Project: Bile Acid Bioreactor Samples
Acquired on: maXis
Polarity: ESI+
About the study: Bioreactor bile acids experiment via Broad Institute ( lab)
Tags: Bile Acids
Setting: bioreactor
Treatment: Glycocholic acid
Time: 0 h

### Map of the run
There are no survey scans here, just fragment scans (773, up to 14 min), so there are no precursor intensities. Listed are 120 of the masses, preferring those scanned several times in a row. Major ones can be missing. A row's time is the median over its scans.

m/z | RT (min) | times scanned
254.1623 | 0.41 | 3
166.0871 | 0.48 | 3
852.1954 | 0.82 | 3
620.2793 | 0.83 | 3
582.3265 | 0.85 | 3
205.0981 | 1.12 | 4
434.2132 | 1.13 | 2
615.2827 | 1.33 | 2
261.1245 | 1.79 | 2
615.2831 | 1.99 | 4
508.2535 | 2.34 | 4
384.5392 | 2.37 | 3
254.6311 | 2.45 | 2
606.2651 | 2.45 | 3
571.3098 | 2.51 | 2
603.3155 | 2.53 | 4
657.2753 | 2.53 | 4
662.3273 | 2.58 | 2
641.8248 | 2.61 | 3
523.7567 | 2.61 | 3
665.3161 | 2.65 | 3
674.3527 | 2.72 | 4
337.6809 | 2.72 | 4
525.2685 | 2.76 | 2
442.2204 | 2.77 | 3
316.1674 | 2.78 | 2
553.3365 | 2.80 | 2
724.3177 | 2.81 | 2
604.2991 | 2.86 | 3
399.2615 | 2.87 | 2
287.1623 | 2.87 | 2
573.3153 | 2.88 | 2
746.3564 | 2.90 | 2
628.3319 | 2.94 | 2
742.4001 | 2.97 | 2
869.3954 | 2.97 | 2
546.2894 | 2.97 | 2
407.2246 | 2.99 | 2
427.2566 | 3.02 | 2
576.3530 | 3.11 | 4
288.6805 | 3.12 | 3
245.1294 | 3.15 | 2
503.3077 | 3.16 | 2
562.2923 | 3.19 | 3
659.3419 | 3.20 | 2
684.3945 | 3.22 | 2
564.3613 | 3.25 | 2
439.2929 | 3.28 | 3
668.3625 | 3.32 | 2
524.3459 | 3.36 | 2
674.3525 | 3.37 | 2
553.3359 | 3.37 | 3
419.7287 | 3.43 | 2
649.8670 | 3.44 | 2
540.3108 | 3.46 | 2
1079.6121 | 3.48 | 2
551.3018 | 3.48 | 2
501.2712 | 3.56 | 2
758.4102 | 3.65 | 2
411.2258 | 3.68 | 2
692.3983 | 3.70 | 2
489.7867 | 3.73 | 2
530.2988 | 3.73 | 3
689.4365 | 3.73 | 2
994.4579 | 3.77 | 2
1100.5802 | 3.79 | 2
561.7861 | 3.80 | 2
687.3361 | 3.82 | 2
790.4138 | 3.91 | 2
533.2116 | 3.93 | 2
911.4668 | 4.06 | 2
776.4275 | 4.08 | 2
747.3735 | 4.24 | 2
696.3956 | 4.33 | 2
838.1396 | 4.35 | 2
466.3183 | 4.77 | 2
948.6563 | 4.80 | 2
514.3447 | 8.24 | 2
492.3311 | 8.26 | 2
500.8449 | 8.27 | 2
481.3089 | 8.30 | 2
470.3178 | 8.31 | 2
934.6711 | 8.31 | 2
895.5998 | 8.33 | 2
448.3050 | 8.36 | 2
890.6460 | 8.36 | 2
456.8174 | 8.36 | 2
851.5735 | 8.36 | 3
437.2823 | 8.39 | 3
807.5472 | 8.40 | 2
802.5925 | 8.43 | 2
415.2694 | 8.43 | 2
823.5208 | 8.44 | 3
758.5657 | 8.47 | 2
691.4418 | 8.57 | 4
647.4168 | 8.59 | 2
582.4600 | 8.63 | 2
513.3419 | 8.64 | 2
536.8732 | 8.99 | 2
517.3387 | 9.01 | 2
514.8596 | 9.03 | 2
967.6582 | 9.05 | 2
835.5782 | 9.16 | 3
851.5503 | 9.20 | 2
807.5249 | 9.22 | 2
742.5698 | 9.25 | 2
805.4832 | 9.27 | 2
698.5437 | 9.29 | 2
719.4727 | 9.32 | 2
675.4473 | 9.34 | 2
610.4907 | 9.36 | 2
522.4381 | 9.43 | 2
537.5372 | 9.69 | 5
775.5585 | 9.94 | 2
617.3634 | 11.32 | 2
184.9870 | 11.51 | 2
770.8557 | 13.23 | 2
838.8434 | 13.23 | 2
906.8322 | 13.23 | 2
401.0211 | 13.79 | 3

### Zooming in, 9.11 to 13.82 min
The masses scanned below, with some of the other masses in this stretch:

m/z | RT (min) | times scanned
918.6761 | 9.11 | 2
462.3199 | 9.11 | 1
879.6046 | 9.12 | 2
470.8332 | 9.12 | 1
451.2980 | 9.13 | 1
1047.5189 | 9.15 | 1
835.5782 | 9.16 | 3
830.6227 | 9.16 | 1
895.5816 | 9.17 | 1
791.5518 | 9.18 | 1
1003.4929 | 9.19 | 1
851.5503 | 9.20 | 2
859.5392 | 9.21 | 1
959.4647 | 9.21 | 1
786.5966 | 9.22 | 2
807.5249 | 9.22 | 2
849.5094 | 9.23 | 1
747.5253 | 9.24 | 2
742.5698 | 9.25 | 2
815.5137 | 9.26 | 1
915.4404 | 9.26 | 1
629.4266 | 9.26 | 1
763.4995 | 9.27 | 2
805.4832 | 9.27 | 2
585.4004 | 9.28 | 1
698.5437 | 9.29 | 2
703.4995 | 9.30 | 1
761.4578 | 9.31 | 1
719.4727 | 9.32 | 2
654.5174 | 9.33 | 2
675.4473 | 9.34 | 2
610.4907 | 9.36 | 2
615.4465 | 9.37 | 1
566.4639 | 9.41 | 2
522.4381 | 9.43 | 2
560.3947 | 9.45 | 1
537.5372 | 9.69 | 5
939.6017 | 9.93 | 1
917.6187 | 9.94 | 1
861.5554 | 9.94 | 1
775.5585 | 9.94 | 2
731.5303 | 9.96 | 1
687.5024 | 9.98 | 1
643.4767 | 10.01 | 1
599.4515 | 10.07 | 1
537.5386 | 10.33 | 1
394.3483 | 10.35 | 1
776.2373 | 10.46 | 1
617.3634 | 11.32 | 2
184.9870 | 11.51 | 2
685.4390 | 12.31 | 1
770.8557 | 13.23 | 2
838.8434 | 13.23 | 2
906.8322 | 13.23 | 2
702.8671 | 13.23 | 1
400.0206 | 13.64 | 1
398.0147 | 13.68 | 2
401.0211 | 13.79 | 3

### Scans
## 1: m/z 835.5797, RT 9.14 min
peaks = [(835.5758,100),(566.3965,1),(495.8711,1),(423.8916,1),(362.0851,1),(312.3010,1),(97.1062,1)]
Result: The ion is C42H84NaO14+. Another ion of the same compound would help confirm this.

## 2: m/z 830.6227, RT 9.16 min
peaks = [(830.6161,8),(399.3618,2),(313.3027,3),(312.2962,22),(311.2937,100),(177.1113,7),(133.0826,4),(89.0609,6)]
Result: [M+NH4]+ of C42H84O14; probably CCCCCCCCCCCCCCCCCC(=O)OCCOCCOCCOCCOCCOCCOCCOCCOCCOCCOCCOCCO or a near isomer. Estimated probability 0.72. Class: Fatty Acyls.

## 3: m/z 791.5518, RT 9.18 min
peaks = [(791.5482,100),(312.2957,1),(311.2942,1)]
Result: The ion is C40H80NaO13+. Another ion of the same compound would help confirm this.

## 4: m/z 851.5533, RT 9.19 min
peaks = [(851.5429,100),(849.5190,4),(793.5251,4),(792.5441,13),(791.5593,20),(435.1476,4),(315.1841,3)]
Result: Comes out with scan 2, and the two masses fit one molecule, C42H84O14, as [M+NH4]+ there and [M+K]+ here. Tentatively CCCCCCCCCCCCCCCCCC(=O)OCCOCCOCCOCCOCCOCCOCCOCCOCCOCCOCCOCCO or a related isomer (C42H84O14, [M+K]+). Estimated probability 0.63. Class: Fatty Acyls. Another ion of the same compound would help confirm this.

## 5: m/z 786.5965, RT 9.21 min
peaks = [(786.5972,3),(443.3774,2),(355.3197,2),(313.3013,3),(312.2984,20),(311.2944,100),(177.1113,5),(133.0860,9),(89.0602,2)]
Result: Assigned ions: 311.2944 C20H39O2+, 177.1113 C8H17O4+, 133.0860 C6H13O3+. Tentatively CCCCCCCCCCCCCCCCCC(=O)OCCOCCOCCOCCOCCOCCOCCOCCOCCOCCOCCO or a related isomer (C40H80O13, [M+NH4]+). Estimated probability 0.67. Class: Fatty Acyls.

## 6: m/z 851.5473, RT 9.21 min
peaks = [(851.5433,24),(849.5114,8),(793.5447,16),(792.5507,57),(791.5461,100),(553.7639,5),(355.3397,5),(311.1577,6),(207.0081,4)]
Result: Appears at about the same time as scan 2, and the two masses fit one molecule, C42H84O14, as [M+NH4]+ there and [M+K]+ here. That would make the ion C42H84KO14+.

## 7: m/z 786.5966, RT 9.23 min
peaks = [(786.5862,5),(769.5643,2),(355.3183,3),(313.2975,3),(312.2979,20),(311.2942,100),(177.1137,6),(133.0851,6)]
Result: Assigned product ions: 311.2942 C20H39O2+, 177.1137 C8H17O4+, 133.0851 C6H13O3+. Tentatively CCCCCCCCCCCCCCCCCC(=O)OCCOCCOCCOCCOCCOCCOCCOCCOCCOCCOCCO or a related isomer (C40H80O13, [M+NH4]+). Estimated probability 0.67. Class: Fatty Acyls.

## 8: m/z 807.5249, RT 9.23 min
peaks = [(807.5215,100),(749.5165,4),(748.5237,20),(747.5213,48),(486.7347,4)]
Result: Elutes with scan 5, and the two masses fit one molecule, C40H80O13, as [M+NH4]+ there and [M+K]+ here. That would make the ion C40H80KO13+.

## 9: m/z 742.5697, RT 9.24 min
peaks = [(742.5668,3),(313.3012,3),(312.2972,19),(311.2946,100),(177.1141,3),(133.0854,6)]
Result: Tentatively CCCCCCCCCCCCCCCCCC(=O)OCCOCCOCCOCCOCCOCCOCCOCCOCCOCCO or a related isomer (C38H76O12, [M+NH4]+). Estimated probability 0.69. Class: Fatty Acyls.

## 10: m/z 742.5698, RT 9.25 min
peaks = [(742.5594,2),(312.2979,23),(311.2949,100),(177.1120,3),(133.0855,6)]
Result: Tentatively CCCCCCCCCCCCCCCCCC(=O)OCCOCCOCCOCCOCCOCCOCCOCCOCCOCCO or a related isomer (C38H76O12, [M+NH4]+). Estimated probability 0.69. Class: Fatty Acyls.

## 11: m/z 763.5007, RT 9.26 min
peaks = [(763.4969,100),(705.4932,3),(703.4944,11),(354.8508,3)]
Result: Appears at about the same time as scan 9, and the two masses fit one molecule, C38H76O12, as [M+NH4]+ there and [M+K]+ here. That would make the ion C38H76KO12+.

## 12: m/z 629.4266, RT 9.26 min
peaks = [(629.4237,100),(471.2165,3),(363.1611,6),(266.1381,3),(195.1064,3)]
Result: Tentatively polysorbate 60, CCCCCCCCCCCCCCCCCC(=O)OCCOCC(OCCO)C1OCC(OCCO)C1OCCO or a related isomer (C32H62O10, [M+Na]+). Estimated probability 0.53.

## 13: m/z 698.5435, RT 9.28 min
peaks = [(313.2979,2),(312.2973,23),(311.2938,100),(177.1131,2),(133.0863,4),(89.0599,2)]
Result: Fragment formulas: 311.2938 C20H39O2+, 133.0863 C6H13O3+. Tentatively CCCCCCCCCCCCCCCCCC(=O)OCCOCCOCCOCCOCCOCCOCCOCCOCCO or a related isomer (C36H72O11, [M+NH4]+). Estimated probability 0.70. Class: Fatty Acyls.

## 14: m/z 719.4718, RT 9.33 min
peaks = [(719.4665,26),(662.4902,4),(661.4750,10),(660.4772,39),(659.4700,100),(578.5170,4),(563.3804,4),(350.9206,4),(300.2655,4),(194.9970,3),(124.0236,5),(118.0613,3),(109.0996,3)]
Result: Appears at about the same time as scan 13, and the two masses fit one molecule, C36H72O11, as [M+NH4]+ there and [M+K]+ here. So this ion is probably C36H72KO11+.

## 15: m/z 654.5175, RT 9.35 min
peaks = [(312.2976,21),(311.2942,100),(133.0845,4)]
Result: [M+NH4]+ of C34H68O10; probably CCCCCCCCCCCCCCCCCC(=O)OCCOCCOCCOCCOCCOCCOCCOCCO or a near isomer. Estimated probability 0.74. Class: Fatty Acyls.

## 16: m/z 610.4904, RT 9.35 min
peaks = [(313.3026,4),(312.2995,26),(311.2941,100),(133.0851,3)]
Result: Tentatively CCCCCCCCCCCCCCCCCC(=O)OCCOCCOCCOCCOCCOCCOCCO or a related isomer (C32H64O9, [M+NH4]+). Estimated probability 0.58. Class: Fatty Acyls.

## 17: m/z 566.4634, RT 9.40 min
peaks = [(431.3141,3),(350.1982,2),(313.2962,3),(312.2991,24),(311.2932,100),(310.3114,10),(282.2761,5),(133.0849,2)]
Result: [M+NH4]+ of C30H60O8; probably CCCCCCCCCCCCCCCCCC(=O)OCCOCCOCCOCCOCCOCCO or a near isomer. Estimated probability 0.71. Class: Fatty Acyls.

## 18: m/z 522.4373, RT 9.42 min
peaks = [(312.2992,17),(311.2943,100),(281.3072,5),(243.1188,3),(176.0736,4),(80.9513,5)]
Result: The ion is C28H60NO7+. A better scan would help confirm this. Much of the strong signal is not assigned to this ion.

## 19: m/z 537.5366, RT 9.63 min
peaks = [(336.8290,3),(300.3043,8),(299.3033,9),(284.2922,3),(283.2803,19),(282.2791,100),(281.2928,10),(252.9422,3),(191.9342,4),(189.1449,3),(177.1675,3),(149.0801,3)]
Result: Tentatively N-[2-(hexadecanoylamino)ethyl]hexadecanamide, CCCCCCCCCCCCCCCC(=O)NCCNC(=O)CCCCCCCCCCCCCCC or a related isomer (C34H68N2O2, [M+H]+). Estimated probability 0.67. Class: Fatty Acyls.

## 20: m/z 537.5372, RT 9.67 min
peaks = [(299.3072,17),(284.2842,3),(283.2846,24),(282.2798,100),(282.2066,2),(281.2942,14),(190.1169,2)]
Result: Tentatively N-[2-(hexadecanoylamino)ethyl]hexadecanamide, CCCCCCCCCCCCCCCC(=O)NCCNC(=O)CCCCCCCCCCCCCCC or a related isomer (C34H68N2O2, [M+H]+). Estimated probability 0.68. Class: Fatty Acyls.

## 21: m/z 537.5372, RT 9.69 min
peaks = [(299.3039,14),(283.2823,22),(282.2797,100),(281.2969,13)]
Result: Tentatively N-[2-(hexadecanoylamino)ethyl]hexadecanamide, CCCCCCCCCCCCCCCC(=O)NCCNC(=O)CCCCCCCCCCCCCCC or a related isomer (C34H68N2O2, [M+H]+). Estimated probability 0.68. Class: Fatty Acyls.

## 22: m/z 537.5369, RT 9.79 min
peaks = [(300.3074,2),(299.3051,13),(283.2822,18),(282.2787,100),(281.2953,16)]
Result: Tentatively N-[2-(hexadecanoylamino)ethyl]hexadecanamide, CCCCCCCCCCCCCCCC(=O)NCCNC(=O)CCCCCCCCCCCCCCC or a related isomer (C34H68N2O2, [M+H]+). Estimated probability 0.68. Class: Fatty Acyls.

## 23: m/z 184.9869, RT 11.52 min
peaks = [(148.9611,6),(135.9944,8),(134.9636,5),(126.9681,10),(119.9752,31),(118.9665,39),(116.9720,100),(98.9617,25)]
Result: Likely inorganic or metal-containing ion. Estimated probability 0.80.

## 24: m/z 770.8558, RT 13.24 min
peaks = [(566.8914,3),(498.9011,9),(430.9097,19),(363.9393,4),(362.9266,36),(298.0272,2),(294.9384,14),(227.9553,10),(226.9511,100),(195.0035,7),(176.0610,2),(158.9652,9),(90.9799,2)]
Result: Likely salt cluster ion. A better scan would help confirm this. Estimated probability 0.88.

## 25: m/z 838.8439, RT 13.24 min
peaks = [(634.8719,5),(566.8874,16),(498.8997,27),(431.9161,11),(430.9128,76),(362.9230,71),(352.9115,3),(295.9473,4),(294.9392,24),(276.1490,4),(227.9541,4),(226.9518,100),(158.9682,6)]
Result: Likely salt cluster ion. Estimated probability 0.89.

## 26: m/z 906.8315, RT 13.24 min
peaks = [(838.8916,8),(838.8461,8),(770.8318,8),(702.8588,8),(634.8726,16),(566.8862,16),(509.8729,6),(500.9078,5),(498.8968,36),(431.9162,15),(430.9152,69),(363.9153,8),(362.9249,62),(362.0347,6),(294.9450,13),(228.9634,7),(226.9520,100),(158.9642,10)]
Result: Likely salt cluster ion. Estimated probability 0.90.

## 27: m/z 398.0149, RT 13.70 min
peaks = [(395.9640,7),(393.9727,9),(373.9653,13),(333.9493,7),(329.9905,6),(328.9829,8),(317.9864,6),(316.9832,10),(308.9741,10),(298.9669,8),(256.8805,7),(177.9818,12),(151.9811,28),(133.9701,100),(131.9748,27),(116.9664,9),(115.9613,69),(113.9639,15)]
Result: Likely inorganic or metal-containing ion. Estimated probability 0.80.

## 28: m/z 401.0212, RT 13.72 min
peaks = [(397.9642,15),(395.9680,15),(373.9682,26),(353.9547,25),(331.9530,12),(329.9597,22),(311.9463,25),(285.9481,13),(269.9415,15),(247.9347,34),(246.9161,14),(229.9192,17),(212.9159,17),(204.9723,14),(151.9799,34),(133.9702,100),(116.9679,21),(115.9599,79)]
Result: Likely inorganic or metal-containing ion. Estimated probability 0.80.

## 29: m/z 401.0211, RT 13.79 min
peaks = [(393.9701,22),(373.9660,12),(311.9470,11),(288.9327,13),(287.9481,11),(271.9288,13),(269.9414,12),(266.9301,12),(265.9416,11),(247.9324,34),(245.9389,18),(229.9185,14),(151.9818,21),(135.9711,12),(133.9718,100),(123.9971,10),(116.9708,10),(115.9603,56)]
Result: Likely inorganic or metal-containing ion. A better scan would help confirm this. Estimated probability 0.78.

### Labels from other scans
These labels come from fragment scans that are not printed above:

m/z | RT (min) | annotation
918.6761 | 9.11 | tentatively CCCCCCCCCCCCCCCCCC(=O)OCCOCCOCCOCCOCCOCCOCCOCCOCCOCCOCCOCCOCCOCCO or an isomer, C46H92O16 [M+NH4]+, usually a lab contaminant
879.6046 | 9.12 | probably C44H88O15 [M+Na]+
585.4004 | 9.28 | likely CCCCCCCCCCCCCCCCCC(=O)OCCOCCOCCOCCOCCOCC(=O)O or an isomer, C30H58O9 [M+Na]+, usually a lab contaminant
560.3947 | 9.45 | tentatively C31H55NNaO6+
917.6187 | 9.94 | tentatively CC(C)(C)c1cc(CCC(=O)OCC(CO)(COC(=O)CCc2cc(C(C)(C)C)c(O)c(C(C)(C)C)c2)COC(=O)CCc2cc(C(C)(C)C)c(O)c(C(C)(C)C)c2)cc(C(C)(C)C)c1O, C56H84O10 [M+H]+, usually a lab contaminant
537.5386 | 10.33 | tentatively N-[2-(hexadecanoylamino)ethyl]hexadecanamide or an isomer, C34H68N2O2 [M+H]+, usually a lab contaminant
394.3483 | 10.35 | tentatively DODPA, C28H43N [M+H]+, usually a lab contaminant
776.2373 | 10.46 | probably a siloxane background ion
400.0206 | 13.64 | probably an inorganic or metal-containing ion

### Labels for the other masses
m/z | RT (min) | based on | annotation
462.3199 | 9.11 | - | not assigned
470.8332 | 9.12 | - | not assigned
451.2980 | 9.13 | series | probably a PEG-type polymer or detergent, one of a series 44.026 Da apart in neutral mass
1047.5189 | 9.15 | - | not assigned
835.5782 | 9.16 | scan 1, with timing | probably [M+Na]+ of the molecule that gives 830.6227 (C42H84O14), usually a lab contaminant
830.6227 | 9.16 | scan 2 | likely CCCCCCCCCCCCCCCCCC(=O)OCCOCCOCCOCCOCCOCCOCCOCCOCCOCCOCCOCCO or an isomer, C42H84O14 [M+NH4]+, usually a lab contaminant
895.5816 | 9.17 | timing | probably [M+K]+ of the molecule that gives 879.6046 (C44H88O15)
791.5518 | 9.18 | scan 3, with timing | probably [M+Na]+ of the molecule that gives 786.5966 (C40H80O13), usually a lab contaminant
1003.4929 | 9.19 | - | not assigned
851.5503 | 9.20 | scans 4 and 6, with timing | probably [M+K]+ of the molecule that gives 830.6227 (C42H84O14), usually a lab contaminant
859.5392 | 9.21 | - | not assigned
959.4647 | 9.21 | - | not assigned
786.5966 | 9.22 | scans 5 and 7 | tentatively CCCCCCCCCCCCCCCCCC(=O)OCCOCCOCCOCCOCCOCCOCCOCCOCCOCCOCCO or an isomer, C40H80O13 [M+NH4]+, usually a lab contaminant
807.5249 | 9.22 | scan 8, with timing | probably [M+K]+ of the molecule that gives 786.5966 (C40H80O13), usually a lab contaminant
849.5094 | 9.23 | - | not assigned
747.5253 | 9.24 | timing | probably [M+Na]+ of the molecule that gives 742.5698 (C38H76O12), usually a lab contaminant
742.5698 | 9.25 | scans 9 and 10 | tentatively CCCCCCCCCCCCCCCCCC(=O)OCCOCCOCCOCCOCCOCCOCCOCCOCCOCCO or an isomer, C38H76O12 [M+NH4]+, usually a lab contaminant
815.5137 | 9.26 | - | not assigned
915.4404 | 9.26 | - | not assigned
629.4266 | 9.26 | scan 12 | tentatively polysorbate 60 or an isomer, C32H62O10 [M+Na]+, usually a lab contaminant
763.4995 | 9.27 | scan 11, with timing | probably [M+K]+ of the molecule that gives 742.5698 (C38H76O12), usually a lab contaminant
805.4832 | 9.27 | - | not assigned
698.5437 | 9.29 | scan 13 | tentatively CCCCCCCCCCCCCCCCCC(=O)OCCOCCOCCOCCOCCOCCOCCOCCOCCO or an isomer, C36H72O11 [M+NH4]+, usually a lab contaminant
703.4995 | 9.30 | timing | probably [M+Na]+ of the molecule that gives 698.5437 (C36H72O11), usually a lab contaminant
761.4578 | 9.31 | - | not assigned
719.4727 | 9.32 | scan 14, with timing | probably [M+K]+ of the molecule that gives 698.5437 (C36H72O11), usually a lab contaminant
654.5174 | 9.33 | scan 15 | likely CCCCCCCCCCCCCCCCCC(=O)OCCOCCOCCOCCOCCOCCOCCOCCO or an isomer, C34H68O10 [M+NH4]+, usually a lab contaminant
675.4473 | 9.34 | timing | probably [M+K]+ of the molecule that gives 654.5174 (C34H68O10), usually a lab contaminant
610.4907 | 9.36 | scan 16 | tentatively CCCCCCCCCCCCCCCCCC(=O)OCCOCCOCCOCCOCCOCCOCCO or an isomer, C32H64O9 [M+NH4]+, usually a lab contaminant
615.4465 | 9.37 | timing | probably [M+Na]+ of the molecule that gives 610.4907 (tentatively CCCCCCCCCCCCCCCCCC(=O)OCCOCCOCCOCCOCCOCCOCCO or an isomer), usually a lab contaminant
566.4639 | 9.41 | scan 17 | likely CCCCCCCCCCCCCCCCCC(=O)OCCOCCOCCOCCOCCOCCO or an isomer, C30H60O8 [M+NH4]+, usually a lab contaminant
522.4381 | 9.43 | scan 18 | probably C28H60NO7+ (the spectrum may be mixed), in a PEG-type series, so probably a contaminant
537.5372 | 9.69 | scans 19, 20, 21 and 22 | tentatively N-[2-(hexadecanoylamino)ethyl]hexadecanamide or an isomer, C34H68N2O2 [M+H]+, usually a lab contaminant
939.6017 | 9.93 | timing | probably [M+Na]+ of the molecule that gives 917.6187 (C56H84O10), usually a lab contaminant
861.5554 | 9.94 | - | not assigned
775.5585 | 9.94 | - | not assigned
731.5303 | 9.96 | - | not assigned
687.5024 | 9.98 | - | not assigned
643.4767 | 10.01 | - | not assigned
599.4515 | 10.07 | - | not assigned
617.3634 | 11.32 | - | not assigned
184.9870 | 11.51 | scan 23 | probably an inorganic or metal-containing ion
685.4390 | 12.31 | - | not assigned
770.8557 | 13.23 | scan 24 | probably a salt cluster ion
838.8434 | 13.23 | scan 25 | probably a salt cluster ion
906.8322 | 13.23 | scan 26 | probably a salt cluster ion
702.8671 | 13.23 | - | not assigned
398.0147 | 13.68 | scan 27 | probably an inorganic or metal-containing ion
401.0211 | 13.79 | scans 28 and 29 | probably an inorganic or metal-containing ion

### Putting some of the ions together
- At 9.12 min, 2 masses probably come from one molecule, C44H88O15: 879.6046 [M+Na]+ and 895.5816 [M+K]+.
- At 9.16 min, 3 masses probably come from one molecule, likely CCCCCCCCCCCCCCCCCC(=O)OCCOCCOCCOCCOCCOCCOCCOCCOCCOCCOCCOCCO or an isomer (C42H84O14), usually a lab contaminant: 830.6227 [M+NH4]+, 835.5782 [M+Na]+ and 851.5503 [M+K]+.
- At 9.22 min, 3 masses probably come from one molecule, tentatively CCCCCCCCCCCCCCCCCC(=O)OCCOCCOCCOCCOCCOCCOCCOCCOCCOCCOCCO or an isomer (C40H80O13), usually a lab contaminant: 786.5966 [M+NH4]+, 791.5518 [M+Na]+ and 807.5249 [M+K]+.
- At 9.25 min, 3 masses probably come from one molecule, tentatively CCCCCCCCCCCCCCCCCC(=O)OCCOCCOCCOCCOCCOCCOCCOCCOCCOCCO or an isomer (C38H76O12), usually a lab contaminant: 742.5698 [M+NH4]+, 747.5253 [M+Na]+ and 763.4995 [M+K]+.
- At 9.29 min, 3 masses probably come from one molecule, tentatively CCCCCCCCCCCCCCCCCC(=O)OCCOCCOCCOCCOCCOCCOCCOCCOCCO or an isomer (C36H72O11), usually a lab contaminant: 698.5437 [M+NH4]+, 703.4995 [M+Na]+ and 719.4727 [M+K]+.
- At 9.33 min, 2 masses probably come from one molecule, likely CCCCCCCCCCCCCCCCCC(=O)OCCOCCOCCOCCOCCOCCOCCOCCO or an isomer (C34H68O10), usually a lab contaminant: 654.5174 [M+NH4]+ and 675.4473 [M+K]+.
- At 9.36 min, 2 masses probably come from one molecule, tentatively CCCCCCCCCCCCCCCCCC(=O)OCCOCCOCCOCCOCCOCCOCCO or an isomer (C32H64O9), usually a lab contaminant: 610.4907 [M+NH4]+ and 615.4465 [M+Na]+.
- At 9.94 min, 2 masses probably come from one molecule, tentatively CC(C)(C)c1cc(CCC(=O)OCC(CO)(COC(=O)CCc2cc(C(C)(C)C)c(O)c(C(C)(C)C)c2)COC(=O)CCc2cc(C(C)(C)C)c(O)c(C(C)(C)C)c2)cc(C(C)(C)C)c1O (C56H84O10), usually a lab contaminant: 917.6187 [M+H]+ and 939.6017 [M+Na]+.